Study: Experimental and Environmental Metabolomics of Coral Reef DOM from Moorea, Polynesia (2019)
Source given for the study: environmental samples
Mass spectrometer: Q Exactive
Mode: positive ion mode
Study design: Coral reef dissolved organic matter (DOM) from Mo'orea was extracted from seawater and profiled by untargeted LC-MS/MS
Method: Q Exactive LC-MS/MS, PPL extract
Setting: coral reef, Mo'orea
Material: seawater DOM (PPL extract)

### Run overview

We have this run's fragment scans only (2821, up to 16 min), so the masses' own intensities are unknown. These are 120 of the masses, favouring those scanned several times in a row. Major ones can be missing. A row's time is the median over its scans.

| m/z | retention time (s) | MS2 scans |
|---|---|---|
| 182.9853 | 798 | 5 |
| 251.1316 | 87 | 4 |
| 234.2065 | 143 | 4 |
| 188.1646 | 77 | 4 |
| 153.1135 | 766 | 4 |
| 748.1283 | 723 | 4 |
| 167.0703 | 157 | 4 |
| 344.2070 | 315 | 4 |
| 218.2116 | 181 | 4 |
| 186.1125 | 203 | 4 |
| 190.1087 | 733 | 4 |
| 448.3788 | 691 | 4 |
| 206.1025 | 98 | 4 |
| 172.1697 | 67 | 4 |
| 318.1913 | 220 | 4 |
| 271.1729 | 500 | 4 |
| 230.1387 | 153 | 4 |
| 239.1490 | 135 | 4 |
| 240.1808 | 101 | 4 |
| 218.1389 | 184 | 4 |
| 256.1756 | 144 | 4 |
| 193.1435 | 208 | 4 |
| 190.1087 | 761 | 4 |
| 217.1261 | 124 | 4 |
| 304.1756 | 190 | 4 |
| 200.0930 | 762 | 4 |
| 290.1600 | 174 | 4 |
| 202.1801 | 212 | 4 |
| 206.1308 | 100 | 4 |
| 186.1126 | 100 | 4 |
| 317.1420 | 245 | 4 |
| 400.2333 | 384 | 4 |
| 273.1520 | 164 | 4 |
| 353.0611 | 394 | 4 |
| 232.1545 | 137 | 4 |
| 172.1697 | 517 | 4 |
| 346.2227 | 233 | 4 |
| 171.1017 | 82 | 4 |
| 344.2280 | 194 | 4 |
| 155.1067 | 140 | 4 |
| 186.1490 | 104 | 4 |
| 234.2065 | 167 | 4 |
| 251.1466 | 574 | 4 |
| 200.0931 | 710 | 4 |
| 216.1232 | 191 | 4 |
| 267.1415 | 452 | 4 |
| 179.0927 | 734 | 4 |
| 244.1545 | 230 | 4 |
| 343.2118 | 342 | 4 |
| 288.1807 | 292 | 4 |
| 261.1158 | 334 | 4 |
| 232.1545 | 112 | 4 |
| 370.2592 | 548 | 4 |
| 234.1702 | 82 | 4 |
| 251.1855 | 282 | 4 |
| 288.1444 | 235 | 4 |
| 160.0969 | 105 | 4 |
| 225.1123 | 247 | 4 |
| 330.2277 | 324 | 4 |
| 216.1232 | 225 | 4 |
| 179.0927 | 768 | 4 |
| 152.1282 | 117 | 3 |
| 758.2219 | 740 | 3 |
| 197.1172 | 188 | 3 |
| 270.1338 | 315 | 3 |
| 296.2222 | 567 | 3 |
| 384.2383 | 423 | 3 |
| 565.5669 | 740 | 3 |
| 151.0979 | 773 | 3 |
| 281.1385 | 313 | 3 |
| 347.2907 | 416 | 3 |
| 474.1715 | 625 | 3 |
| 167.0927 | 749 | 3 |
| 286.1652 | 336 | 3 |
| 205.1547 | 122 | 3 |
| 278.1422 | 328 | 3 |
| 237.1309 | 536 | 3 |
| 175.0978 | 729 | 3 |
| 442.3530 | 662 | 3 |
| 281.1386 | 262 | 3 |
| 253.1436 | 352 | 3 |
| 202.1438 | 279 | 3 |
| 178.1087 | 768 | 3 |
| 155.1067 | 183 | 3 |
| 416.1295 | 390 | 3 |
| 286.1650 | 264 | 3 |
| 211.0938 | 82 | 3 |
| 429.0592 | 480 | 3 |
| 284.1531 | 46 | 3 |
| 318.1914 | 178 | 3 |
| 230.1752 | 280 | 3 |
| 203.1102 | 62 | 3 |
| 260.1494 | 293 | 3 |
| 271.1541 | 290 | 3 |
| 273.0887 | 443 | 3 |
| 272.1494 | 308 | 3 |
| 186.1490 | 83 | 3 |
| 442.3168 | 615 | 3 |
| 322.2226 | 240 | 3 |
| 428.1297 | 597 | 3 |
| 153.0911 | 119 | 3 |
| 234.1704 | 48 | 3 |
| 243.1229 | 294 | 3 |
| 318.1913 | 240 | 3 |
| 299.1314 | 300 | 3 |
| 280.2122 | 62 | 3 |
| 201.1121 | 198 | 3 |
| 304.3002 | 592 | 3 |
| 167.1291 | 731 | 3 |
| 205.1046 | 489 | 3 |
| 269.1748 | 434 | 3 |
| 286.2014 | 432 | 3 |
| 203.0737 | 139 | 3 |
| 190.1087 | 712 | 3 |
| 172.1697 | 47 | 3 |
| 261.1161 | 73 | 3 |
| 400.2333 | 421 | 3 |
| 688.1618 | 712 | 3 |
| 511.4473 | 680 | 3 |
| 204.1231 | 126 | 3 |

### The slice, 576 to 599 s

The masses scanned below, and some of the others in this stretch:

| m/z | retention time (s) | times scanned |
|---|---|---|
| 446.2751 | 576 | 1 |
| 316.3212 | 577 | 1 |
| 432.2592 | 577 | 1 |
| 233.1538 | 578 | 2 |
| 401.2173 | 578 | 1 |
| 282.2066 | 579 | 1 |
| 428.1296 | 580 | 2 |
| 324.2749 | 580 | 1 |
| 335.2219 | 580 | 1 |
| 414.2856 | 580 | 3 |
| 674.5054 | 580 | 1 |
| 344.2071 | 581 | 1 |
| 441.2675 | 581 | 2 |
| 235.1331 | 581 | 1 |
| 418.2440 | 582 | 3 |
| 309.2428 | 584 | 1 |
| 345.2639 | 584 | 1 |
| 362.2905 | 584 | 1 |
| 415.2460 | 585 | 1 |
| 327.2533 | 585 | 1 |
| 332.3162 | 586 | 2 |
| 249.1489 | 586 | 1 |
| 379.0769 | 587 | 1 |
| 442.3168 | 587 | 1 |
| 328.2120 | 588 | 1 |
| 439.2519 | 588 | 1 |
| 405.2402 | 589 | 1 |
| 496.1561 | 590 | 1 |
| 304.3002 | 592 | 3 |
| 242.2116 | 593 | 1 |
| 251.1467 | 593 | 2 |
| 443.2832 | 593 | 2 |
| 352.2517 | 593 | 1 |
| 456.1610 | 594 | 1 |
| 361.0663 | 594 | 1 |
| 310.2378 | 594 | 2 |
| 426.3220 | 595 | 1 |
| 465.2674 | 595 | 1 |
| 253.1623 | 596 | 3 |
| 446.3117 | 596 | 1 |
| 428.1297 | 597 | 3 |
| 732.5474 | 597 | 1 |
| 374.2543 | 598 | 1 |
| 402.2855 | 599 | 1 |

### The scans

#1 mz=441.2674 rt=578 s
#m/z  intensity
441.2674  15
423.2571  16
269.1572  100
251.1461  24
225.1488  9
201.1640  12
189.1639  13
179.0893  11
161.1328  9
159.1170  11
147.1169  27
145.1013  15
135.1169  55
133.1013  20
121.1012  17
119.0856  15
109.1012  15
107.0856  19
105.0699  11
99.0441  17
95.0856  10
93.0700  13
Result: Tentative composition C23H38NO7+. What was isolated is the M+1 isotope of that ion.

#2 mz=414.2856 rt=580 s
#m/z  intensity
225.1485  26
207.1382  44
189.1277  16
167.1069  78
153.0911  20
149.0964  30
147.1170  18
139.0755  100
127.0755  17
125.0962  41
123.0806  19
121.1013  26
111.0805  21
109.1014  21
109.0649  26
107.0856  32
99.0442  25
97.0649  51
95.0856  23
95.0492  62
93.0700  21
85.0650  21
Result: Ion C22H40NO6+, likely [M+NH4]+ of C22H36O6; structure open.
Peak formulas, by exact mass: 225.1485 = C13H21O3+ loss of C9H19NO3 | 207.1382 = C13H19O2+ | 189.1277 = C13H17O+ | 167.1069 = C10H15O2+ | 153.0911 = C9H13O2+ | 147.1170 = C11H15+ | 139.0755 = C8H11O2+ | 127.0755 = C7H11O2+ | 125.0962 = C8H13O+ | 111.0805 = C7H11O+ | 109.1014 = C8H13+ | 109.0649 = C7H9O+ | 107.0856 = C8H11+ | 99.0442 = C5H7O2+ | 97.0649 = C6H9O+ | 95.0856 = C7H11+ | 95.0492 = C6H7O+ | 93.0700 = C7H9+ | 85.0650 = C5H9O+

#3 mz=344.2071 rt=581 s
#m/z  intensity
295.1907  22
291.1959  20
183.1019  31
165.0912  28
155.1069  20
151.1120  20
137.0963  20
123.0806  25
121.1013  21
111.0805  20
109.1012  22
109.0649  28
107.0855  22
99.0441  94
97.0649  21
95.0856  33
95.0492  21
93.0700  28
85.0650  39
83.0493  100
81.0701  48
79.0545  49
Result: Ion C17H30NO6+, likely [M+NH4]+ of C17H26O6; structure open.
Peak formulas, by exact mass: 183.1019 = C10H15O3+ loss of C7H15NO3 | 165.0912 = C10H13O2+ loss of C7H17NO4 | 155.1069 = C9H15O2+ loss of C8H15NO4 | 151.1120 = C10H15O+ loss of C7H15NO5 | 137.0963 = C9H13O+ | 111.0805 = C7H11O+ | 109.1012 = C8H13+ | 109.0649 = C7H9O+ | 107.0855 = C8H11+ | 99.0441 = C5H7O2+ | 97.0649 = C6H9O+ | 95.0856 = C7H11+ | 95.0492 = C6H7O+ | 93.0700 = C7H9+ | 85.0650 = C5H9O+ | 83.0493 = C5H7O+ | 81.0701 = C6H9+ | 79.0545 = C6H7+

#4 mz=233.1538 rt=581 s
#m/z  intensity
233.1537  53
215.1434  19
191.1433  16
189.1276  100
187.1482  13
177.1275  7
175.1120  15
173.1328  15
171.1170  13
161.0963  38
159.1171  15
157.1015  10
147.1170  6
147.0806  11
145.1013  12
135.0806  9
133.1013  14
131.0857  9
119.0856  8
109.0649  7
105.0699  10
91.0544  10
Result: Ion formula C15H21O2+; adduct and structure open.
Peak formulas, by exact mass: 233.1537 = C15H21O2+ (precursor) | 215.1434 = C15H19O+ loss of H2O | 191.1433 = C13H19O+ loss of C2H2O | 189.1276 = C13H17O+ loss of C2H4O | 187.1482 = C14H19+ loss of CH2O2 | 177.1275 = C12H17O+ loss of C3H4O | 175.1120 = C12H15O+ loss of C3H6O | 173.1328 = C13H17+ loss of C2H4O2 | 171.1170 = C13H15+ loss of C2H6O2 | 161.0963 = C11H13O+ loss of C4H8O | 159.1171 = C12H15+ loss of C3H6O2 | 157.1015 = C12H13+ loss of C3H8O2 | 147.1170 = C11H15+ loss of C4H6O2 | 147.0806 = C10H11O+ loss of C5H10O | 145.1013 = C11H13+ loss of C4H8O2 | 131.0857 = C10H11+ loss of C5H10O2 | 119.0856 = C9H11+ loss of C6H10O2 | 109.0649 = C7H9O+ loss of C8H12O | 105.0699 = C8H9+ loss of C7H12O2 | 91.0544 = C7H7+ loss of C8H14O2

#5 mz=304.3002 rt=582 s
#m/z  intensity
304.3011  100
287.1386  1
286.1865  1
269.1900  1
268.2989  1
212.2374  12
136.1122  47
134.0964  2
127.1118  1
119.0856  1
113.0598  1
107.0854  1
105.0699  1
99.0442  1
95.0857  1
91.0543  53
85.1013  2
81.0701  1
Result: Ion formula C21H38N+; adduct and structure open. Likely class: Benzene and substituted derivatives.
Peak formulas, by exact mass: 304.3011 = C21H38N+ (precursor) | 212.2374 = C14H30N+ loss of C7H8 | 136.1122 = C9H14N+ loss of C12H24 | 91.0543 = C7H7+ | 85.1013 = C6H13+

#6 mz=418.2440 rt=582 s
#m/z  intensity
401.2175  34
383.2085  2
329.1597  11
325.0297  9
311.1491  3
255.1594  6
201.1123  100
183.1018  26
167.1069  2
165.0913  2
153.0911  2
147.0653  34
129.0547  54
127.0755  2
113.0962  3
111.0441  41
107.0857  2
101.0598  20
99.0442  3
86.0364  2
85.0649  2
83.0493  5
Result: Ion formula C20H36NO8+; adduct and structure open.
Peak formulas, by exact mass: 401.2175 = C20H33O8+ loss of NH3 | 329.1597 = C16H25O7+ loss of C4H11NO | 255.1594 = C14H23O4+ loss of C6H13NO4 | 201.1123 = C10H17O4+ | 183.1018 = C10H15O3+ | 147.0653 = C6H11O4+ | 129.0547 = C6H9O3+ | 111.0441 = C6H7O2+ | 101.0598 = C5H9O2+ | 83.0493 = C5H7O+

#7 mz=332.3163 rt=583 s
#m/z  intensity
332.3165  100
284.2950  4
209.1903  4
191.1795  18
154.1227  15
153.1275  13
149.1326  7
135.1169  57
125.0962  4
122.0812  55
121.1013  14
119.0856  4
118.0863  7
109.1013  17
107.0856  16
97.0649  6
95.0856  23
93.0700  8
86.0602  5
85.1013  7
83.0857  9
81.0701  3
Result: Tentative composition C19H42NO3+. A better scan would help confirm this.
Peak formulas, by exact mass: 332.3165 = C19H42NO3+ (precursor) | 284.2950 = C18H38NO+ loss of CH4O2 | 154.1227 = C9H16NO+ | 153.1275 = C10H17O+ | 149.1326 = C11H17+ | 135.1169 = C10H15+ | 125.0962 = C8H13O+ | 122.0812 = C4H12NO3+ | 119.0856 = C9H11+ | 118.0863 = C5H12NO2+ | 109.1013 = C8H13+ | 107.0856 = C8H11+ | 97.0649 = C6H9O+ | 95.0856 = C7H11+ | 93.0700 = C7H9+ | 86.0602 = C4H8NO+ | 85.1013 = C6H13+ | 83.0857 = C6H11+ | 81.0701 = C6H9+

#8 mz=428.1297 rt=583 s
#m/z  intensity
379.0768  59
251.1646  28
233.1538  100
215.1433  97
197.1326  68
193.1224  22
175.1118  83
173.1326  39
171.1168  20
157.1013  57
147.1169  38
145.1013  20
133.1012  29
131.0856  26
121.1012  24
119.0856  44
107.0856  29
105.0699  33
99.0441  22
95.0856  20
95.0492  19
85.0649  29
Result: Tentative formulas, best first: C17H22N3O10+, score 0.47. By mass alone: 173.1326 C13H17+, 171.1168 C13H15+, 157.1013 C12H13+, 147.1169 C11H15+, 145.1013 C11H13+, 131.0856 C10H11+, 119.0856 C9H11+, 107.0856 C8H11+, 105.0699 C8H9+, 99.0441 C5H7O2+, 95.0856 C7H11+, 95.0492 C6H7O+, 85.0649 C5H9O+.

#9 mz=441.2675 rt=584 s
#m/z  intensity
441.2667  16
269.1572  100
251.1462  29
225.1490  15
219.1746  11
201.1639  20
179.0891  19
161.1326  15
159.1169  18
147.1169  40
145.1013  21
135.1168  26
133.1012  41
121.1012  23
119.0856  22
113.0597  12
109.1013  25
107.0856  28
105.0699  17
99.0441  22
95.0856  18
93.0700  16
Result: By mass alone: 161.1326 C12H17+, 159.1169 C12H15+, 147.1169 C11H15+, 145.1013 C11H13+, 135.1168 C10H15+, 119.0856 C9H11+, 113.0597 C6H9O2+, 109.1013 C8H13+, 107.0856 C8H11+, 105.0699 C8H9+, 99.0441 C5H7O2+, 95.0856 C7H11+, 93.0700 C7H9+.

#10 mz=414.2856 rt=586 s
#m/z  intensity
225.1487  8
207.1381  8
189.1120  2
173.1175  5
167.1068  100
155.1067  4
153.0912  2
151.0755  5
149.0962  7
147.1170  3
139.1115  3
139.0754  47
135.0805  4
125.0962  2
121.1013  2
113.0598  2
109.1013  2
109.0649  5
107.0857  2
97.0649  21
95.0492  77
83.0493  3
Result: Ion C22H40NO6+, likely [M+NH4]+ of C22H36O6; structure open.
Peak formulas, by exact mass: 225.1487 = C13H21O3+ loss of C9H19NO3 | 207.1381 = C13H19O2+ | 173.1175 = C9H17O3+ | 167.1068 = C10H15O2+ | 151.0755 = C9H11O2+ | 139.0754 = C8H11O2+ | 109.0649 = C7H9O+ | 97.0649 = C6H9O+ | 95.0492 = C6H7O+

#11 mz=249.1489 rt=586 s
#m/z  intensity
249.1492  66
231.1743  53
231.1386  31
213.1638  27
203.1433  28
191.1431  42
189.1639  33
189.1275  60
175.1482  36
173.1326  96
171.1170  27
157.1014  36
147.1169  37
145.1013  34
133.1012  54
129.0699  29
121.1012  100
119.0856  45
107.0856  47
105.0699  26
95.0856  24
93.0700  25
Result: Ion formula C15H21O3+; adduct and structure open.
Peak formulas, by exact mass: 249.1492 = C15H21O3+ (precursor) | 231.1386 = C15H19O2+ loss of H2O | 203.1433 = C14H19O+ loss of CH2O2 | 191.1431 = C13H19O+ loss of C2H2O2 | 189.1275 = C13H17O+ loss of C2H4O2 | 175.1482 = C13H19+ loss of C2H2O3 | 173.1326 = C13H17+ loss of C2H4O3 | 171.1170 = C13H15+ loss of C2H6O3 | 157.1014 = C12H13+ loss of C3H8O3 | 147.1169 = C11H15+ loss of C4H6O3 | 145.1013 = C11H13+ loss of C4H8O3 | 129.0699 = C10H9+ loss of C5H12O3 | 119.0856 = C9H11+ loss of C6H10O3 | 107.0856 = C8H11+ loss of C7H10O3 | 105.0699 = C8H9+ loss of C7H12O3 | 95.0856 = C7H11+ loss of C8H10O3 | 93.0700 = C7H9+ loss of C8H12O3

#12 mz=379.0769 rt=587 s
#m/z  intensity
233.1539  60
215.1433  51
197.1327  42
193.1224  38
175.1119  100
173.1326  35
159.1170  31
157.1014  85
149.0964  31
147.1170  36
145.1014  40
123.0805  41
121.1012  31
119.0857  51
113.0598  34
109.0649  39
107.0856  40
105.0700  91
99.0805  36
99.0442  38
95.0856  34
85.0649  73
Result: Tentative formulas, best first: C16H20BrN4O2+, score 0.32; C19H20ClO4S+, score 0.12. By mass alone: 173.1326 C13H17+, 159.1170 C12H15+, 157.1014 C12H13+, 147.1170 C11H15+, 145.1014 C11H13+, 119.0857 C9H11+, 113.0598 C6H9O2+, 109.0649 C7H9O+, 107.0856 C8H11+, 105.0700 C8H9+, 99.0805 C6H11O+, 99.0442 C5H7O2+, 95.0856 C7H11+, 85.0649 C5H9O+.

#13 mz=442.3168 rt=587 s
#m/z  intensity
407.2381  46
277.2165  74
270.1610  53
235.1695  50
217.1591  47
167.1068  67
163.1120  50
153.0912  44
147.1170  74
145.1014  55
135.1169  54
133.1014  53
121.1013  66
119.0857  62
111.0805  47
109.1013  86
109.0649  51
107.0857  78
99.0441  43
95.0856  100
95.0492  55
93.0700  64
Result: Ion C24H44NO6+, likely [M+NH4]+ of C24H40O6; structure open. A better scan would help confirm this.
Possible structures for C24H40O6 [M+NH4]+ (probability): muqubilone, CC(=O)CCCC(C)(C)C(=O)CCC(C)=CCCC1(C)CCC(C(C)C(=O)O)OO1, p=16% | GEX1Q5, CC(=CC=CC(C)CC1(C)OC1C(C)C(O)C(C)O)C1OC(CC(=O)O)CCC1C, p=8% | COC(C(C)O)C(C)C1OC1(C)CCC=CC=C(C)C1OC(CC(=O)O)CCC1C, p=5% | something else, p=71%
Peak formulas, by exact mass: 277.2165 = C18H29O2+ loss of C6H15NO4 | 235.1695 = C15H23O2+ | 217.1591 = C15H21O+ | 167.1068 = C10H15O2+ | 163.1120 = C11H15O+ | 153.0912 = C9H13O2+ | 147.1170 = C11H15+ | 145.1014 = C11H13+ | 135.1169 = C10H15+ | 119.0857 = C9H11+ | 111.0805 = C7H11O+ | 109.1013 = C8H13+ | 109.0649 = C7H9O+ | 107.0857 = C8H11+ | 99.0441 = C5H7O2+ | 95.0856 = C7H11+ | 95.0492 = C6H7O+ | 93.0700 = C7H9+

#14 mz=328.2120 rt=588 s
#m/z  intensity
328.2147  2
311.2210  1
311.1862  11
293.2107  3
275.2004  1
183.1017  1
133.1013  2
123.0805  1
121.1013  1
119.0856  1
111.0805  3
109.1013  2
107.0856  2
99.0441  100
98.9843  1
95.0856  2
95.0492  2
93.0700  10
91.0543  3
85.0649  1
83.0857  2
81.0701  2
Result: Ion C17H30NO5+, likely [M+NH4]+ of C17H26O5; structure open. Likely class: Carboxylic acids and derivatives.
Peak formulas, by exact mass: 328.2147 = C17H30NO5+ (precursor) | 311.1862 = C17H27O5+ loss of NH3 | 99.0441 = C5H7O2+ | 93.0700 = C7H9+

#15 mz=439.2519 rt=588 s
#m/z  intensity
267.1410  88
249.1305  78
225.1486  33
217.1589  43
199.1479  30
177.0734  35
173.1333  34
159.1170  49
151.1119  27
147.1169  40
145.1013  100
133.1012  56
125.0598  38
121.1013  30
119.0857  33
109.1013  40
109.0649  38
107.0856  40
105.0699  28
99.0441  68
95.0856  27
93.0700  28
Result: Tentative composition C23H36NO7+. What was isolated is the M+1 isotope of that ion.

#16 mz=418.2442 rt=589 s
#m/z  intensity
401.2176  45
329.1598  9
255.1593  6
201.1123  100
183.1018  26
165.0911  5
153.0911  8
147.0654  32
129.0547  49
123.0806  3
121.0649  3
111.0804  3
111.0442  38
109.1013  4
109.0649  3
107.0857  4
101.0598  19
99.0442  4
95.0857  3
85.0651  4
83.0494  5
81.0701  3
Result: Ion formula C20H36NO8+; adduct and structure open.
Peak formulas, by exact mass: 401.2176 = C20H33O8+ loss of NH3 | 329.1598 = C16H25O7+ loss of C4H11NO | 255.1593 = C14H23O4+ loss of C6H13NO4 | 201.1123 = C10H17O4+ | 183.1018 = C10H15O3+ | 165.0911 = C10H13O2+ | 153.0911 = C9H13O2+ | 147.0654 = C6H11O4+ | 129.0547 = C6H9O3+ | 111.0442 = C6H7O2+ | 101.0598 = C5H9O2+ | 83.0494 = C5H7O+

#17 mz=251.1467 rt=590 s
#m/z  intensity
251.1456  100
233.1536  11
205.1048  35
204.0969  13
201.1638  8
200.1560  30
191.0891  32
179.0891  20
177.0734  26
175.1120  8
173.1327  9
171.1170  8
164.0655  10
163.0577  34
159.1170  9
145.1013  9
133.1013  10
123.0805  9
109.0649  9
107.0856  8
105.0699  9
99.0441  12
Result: Tentative composition C15H23OS+.
Peak formulas, by exact mass: 251.1456 = C15H23OS+ (precursor) | 205.1048 = C13H17S+ loss of C2H6O | 204.0969 = C13H16S+• | 201.1638 = C15H21+ loss of H2OS | 200.1560 = C15H20+• | 191.0891 = C12H15S+ loss of C3H8O | 179.0891 = C11H15S+ loss of C4H8O | 177.0734 = C11H13S+ loss of C4H10O | 175.1120 = C12H15O+ loss of C3H8S | 173.1327 = C13H17+ loss of C2H6OS | 171.1170 = C13H15+ | 164.0655 = C10H12S+• | 163.0577 = C10H11S+ loss of C5H12O | 159.1170 = C12H15+ loss of C3H8OS | 145.1013 = C11H13+ loss of C4H10OS | 109.0649 = C7H9O+ loss of C8H14S | 107.0856 = C8H11+ loss of C7H12OS | 105.0699 = C8H9+ loss of C7H14OS

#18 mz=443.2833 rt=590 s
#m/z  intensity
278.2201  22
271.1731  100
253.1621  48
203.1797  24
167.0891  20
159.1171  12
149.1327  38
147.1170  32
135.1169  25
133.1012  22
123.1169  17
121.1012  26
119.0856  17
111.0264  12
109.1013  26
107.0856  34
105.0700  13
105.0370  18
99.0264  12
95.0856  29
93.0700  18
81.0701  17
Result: Tentative composition C23H40NO7+. What was isolated is the M+1 isotope of that ion.

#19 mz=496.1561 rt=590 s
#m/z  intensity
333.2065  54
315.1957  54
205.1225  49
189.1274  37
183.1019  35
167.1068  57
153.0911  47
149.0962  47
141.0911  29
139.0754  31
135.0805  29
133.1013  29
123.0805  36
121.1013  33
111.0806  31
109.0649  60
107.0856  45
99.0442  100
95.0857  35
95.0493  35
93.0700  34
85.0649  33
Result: By mass alone: 167.1068 C10H15O2+, 153.0911 C9H13O2+, 141.0911 C8H13O2+, 139.0754 C8H11O2+, 111.0806 C7H11O+, 109.0649 C7H9O+, 107.0856 C8H11+, 99.0442 C5H7O2+, 95.0857 C7H11+, 95.0493 C6H7O+, 93.0700 C7H9+, 85.0649 C5H9O+.

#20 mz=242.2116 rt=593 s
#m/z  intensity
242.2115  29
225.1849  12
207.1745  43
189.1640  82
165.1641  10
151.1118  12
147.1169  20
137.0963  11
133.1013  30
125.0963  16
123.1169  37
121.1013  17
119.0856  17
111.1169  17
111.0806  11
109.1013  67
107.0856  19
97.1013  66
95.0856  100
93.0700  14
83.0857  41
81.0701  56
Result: Ion formula C14H28NO2+; adduct and structure open.
Peak formulas, by exact mass: 242.2115 = C14H28NO2+ (precursor) | 225.1849 = C14H25O2+ loss of NH3 | 207.1745 = C14H23O+ loss of H2O + NH3 | 189.1640 = C14H21+ loss of 2 H2O + NH3 | 165.1641 = C12H21+ loss of C2H7NO2 | 147.1169 = C11H15+ | 125.0963 = C8H13O+ loss of C6H15NO | 123.1169 = C9H15+ loss of C5H13NO2 | 119.0856 = C9H11+ | 111.1169 = C8H15+ loss of C6H13NO2 | 111.0806 = C7H11O+ loss of C7H17NO | 109.1013 = C8H13+ loss of C6H15NO2 | 107.0856 = C8H11+ | 97.1013 = C7H13+ loss of C7H15NO2 | 95.0856 = C7H11+ loss of C7H17NO2 | 93.0700 = C7H9+ | 83.0857 = C6H11+ loss of C8H17NO2 | 81.0701 = C6H9+ loss of C8H19NO2

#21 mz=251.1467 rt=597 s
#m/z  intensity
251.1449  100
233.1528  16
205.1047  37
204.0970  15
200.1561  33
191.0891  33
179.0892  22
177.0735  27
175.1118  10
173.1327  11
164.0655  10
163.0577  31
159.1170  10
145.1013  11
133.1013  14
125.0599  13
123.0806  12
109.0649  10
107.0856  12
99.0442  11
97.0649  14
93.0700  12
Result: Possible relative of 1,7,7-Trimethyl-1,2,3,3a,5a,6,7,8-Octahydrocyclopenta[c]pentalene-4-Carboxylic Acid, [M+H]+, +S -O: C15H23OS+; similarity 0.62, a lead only. Tentative formulas, best first: C15H23OS+, score 0.90. If C15H23OS+: assigned product ions: 205.1047 C13H17S+, 191.0891 C12H15S+, 179.0892 C11H15S+, 177.0735 C11H13S+, 175.1118 C12H15O+, 173.1327 C13H17+, 163.0577 C10H11S+, 159.1170 C12H15+, 145.1013 C11H13+, 109.0649 C7H9O+, 107.0856 C8H11+, 97.0649 C6H9O+, 93.0700 C7H9+. Precursor loses C2H6O to 205.1047.

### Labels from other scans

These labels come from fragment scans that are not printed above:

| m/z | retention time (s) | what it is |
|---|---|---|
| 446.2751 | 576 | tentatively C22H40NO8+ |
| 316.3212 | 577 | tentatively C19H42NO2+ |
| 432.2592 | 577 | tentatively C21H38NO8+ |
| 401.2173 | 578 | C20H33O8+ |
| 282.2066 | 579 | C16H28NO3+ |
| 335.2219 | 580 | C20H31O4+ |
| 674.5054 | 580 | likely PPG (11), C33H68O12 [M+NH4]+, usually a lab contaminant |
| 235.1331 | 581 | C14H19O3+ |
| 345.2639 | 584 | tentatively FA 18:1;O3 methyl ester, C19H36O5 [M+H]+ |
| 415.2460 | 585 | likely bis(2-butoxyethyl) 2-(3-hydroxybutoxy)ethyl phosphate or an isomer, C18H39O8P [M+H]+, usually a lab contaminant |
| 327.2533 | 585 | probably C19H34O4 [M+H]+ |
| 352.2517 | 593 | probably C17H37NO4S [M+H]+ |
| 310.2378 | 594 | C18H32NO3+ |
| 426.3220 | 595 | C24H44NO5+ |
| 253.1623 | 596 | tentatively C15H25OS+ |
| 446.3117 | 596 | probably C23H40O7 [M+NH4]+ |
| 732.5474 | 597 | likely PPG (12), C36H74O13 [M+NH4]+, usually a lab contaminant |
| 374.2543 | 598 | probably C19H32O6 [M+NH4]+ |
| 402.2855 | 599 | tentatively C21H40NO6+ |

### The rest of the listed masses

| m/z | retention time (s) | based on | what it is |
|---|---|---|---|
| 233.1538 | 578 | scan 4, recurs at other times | C15H21O2+ (perhaps background, or a peak's tail) |
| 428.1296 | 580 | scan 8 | not assigned |
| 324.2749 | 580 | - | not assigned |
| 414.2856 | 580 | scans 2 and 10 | probably C22H36O6 [M+NH4]+, in a PEG-type series, so probably a contaminant |
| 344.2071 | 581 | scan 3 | probably C17H26O6 [M+NH4]+ |
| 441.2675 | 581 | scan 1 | perhaps an isotope peak of C23H38NO7+ |
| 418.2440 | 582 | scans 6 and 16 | C20H36NO8+ |
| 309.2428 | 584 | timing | probably [M+H-2H2O]+ of the molecule that gives 345.2639 (tentatively FA 18:1;O3 methyl ester) |
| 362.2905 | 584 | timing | probably [M+NH4]+ of the molecule that gives 345.2639 (tentatively FA 18:1;O3 methyl ester) |
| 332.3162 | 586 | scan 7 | tentatively C19H42NO3+ |
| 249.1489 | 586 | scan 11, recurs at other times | C15H21O3+ (perhaps background, or a peak's tail) |
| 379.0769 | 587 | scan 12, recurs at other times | not assigned (perhaps background, or a peak's tail) |
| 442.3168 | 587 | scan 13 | probably C24H40O6 [M+NH4]+ |
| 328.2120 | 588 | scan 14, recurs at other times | probably C17H26O5 [M+NH4]+ (perhaps background, or a peak's tail) |
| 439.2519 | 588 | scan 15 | perhaps an isotope peak of C23H36NO7+ |
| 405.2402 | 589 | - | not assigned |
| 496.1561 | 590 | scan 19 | not assigned |
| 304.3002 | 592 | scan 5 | C21H38N+ |
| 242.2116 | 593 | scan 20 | C14H28NO2+ |
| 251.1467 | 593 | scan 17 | tentatively C15H23OS+ |
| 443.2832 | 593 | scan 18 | perhaps an isotope peak of C23H40NO7+ |
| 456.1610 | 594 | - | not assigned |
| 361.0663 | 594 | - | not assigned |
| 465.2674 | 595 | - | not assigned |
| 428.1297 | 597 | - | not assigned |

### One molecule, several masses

- At 584 s, 3 masses probably come from one molecule, tentatively FA 18:1;O3 methyl ester (C19H36O5): 345.2639 [M+H]+, 362.2905 [M+NH4]+ and 309.2428 [M+H-2H2O]+.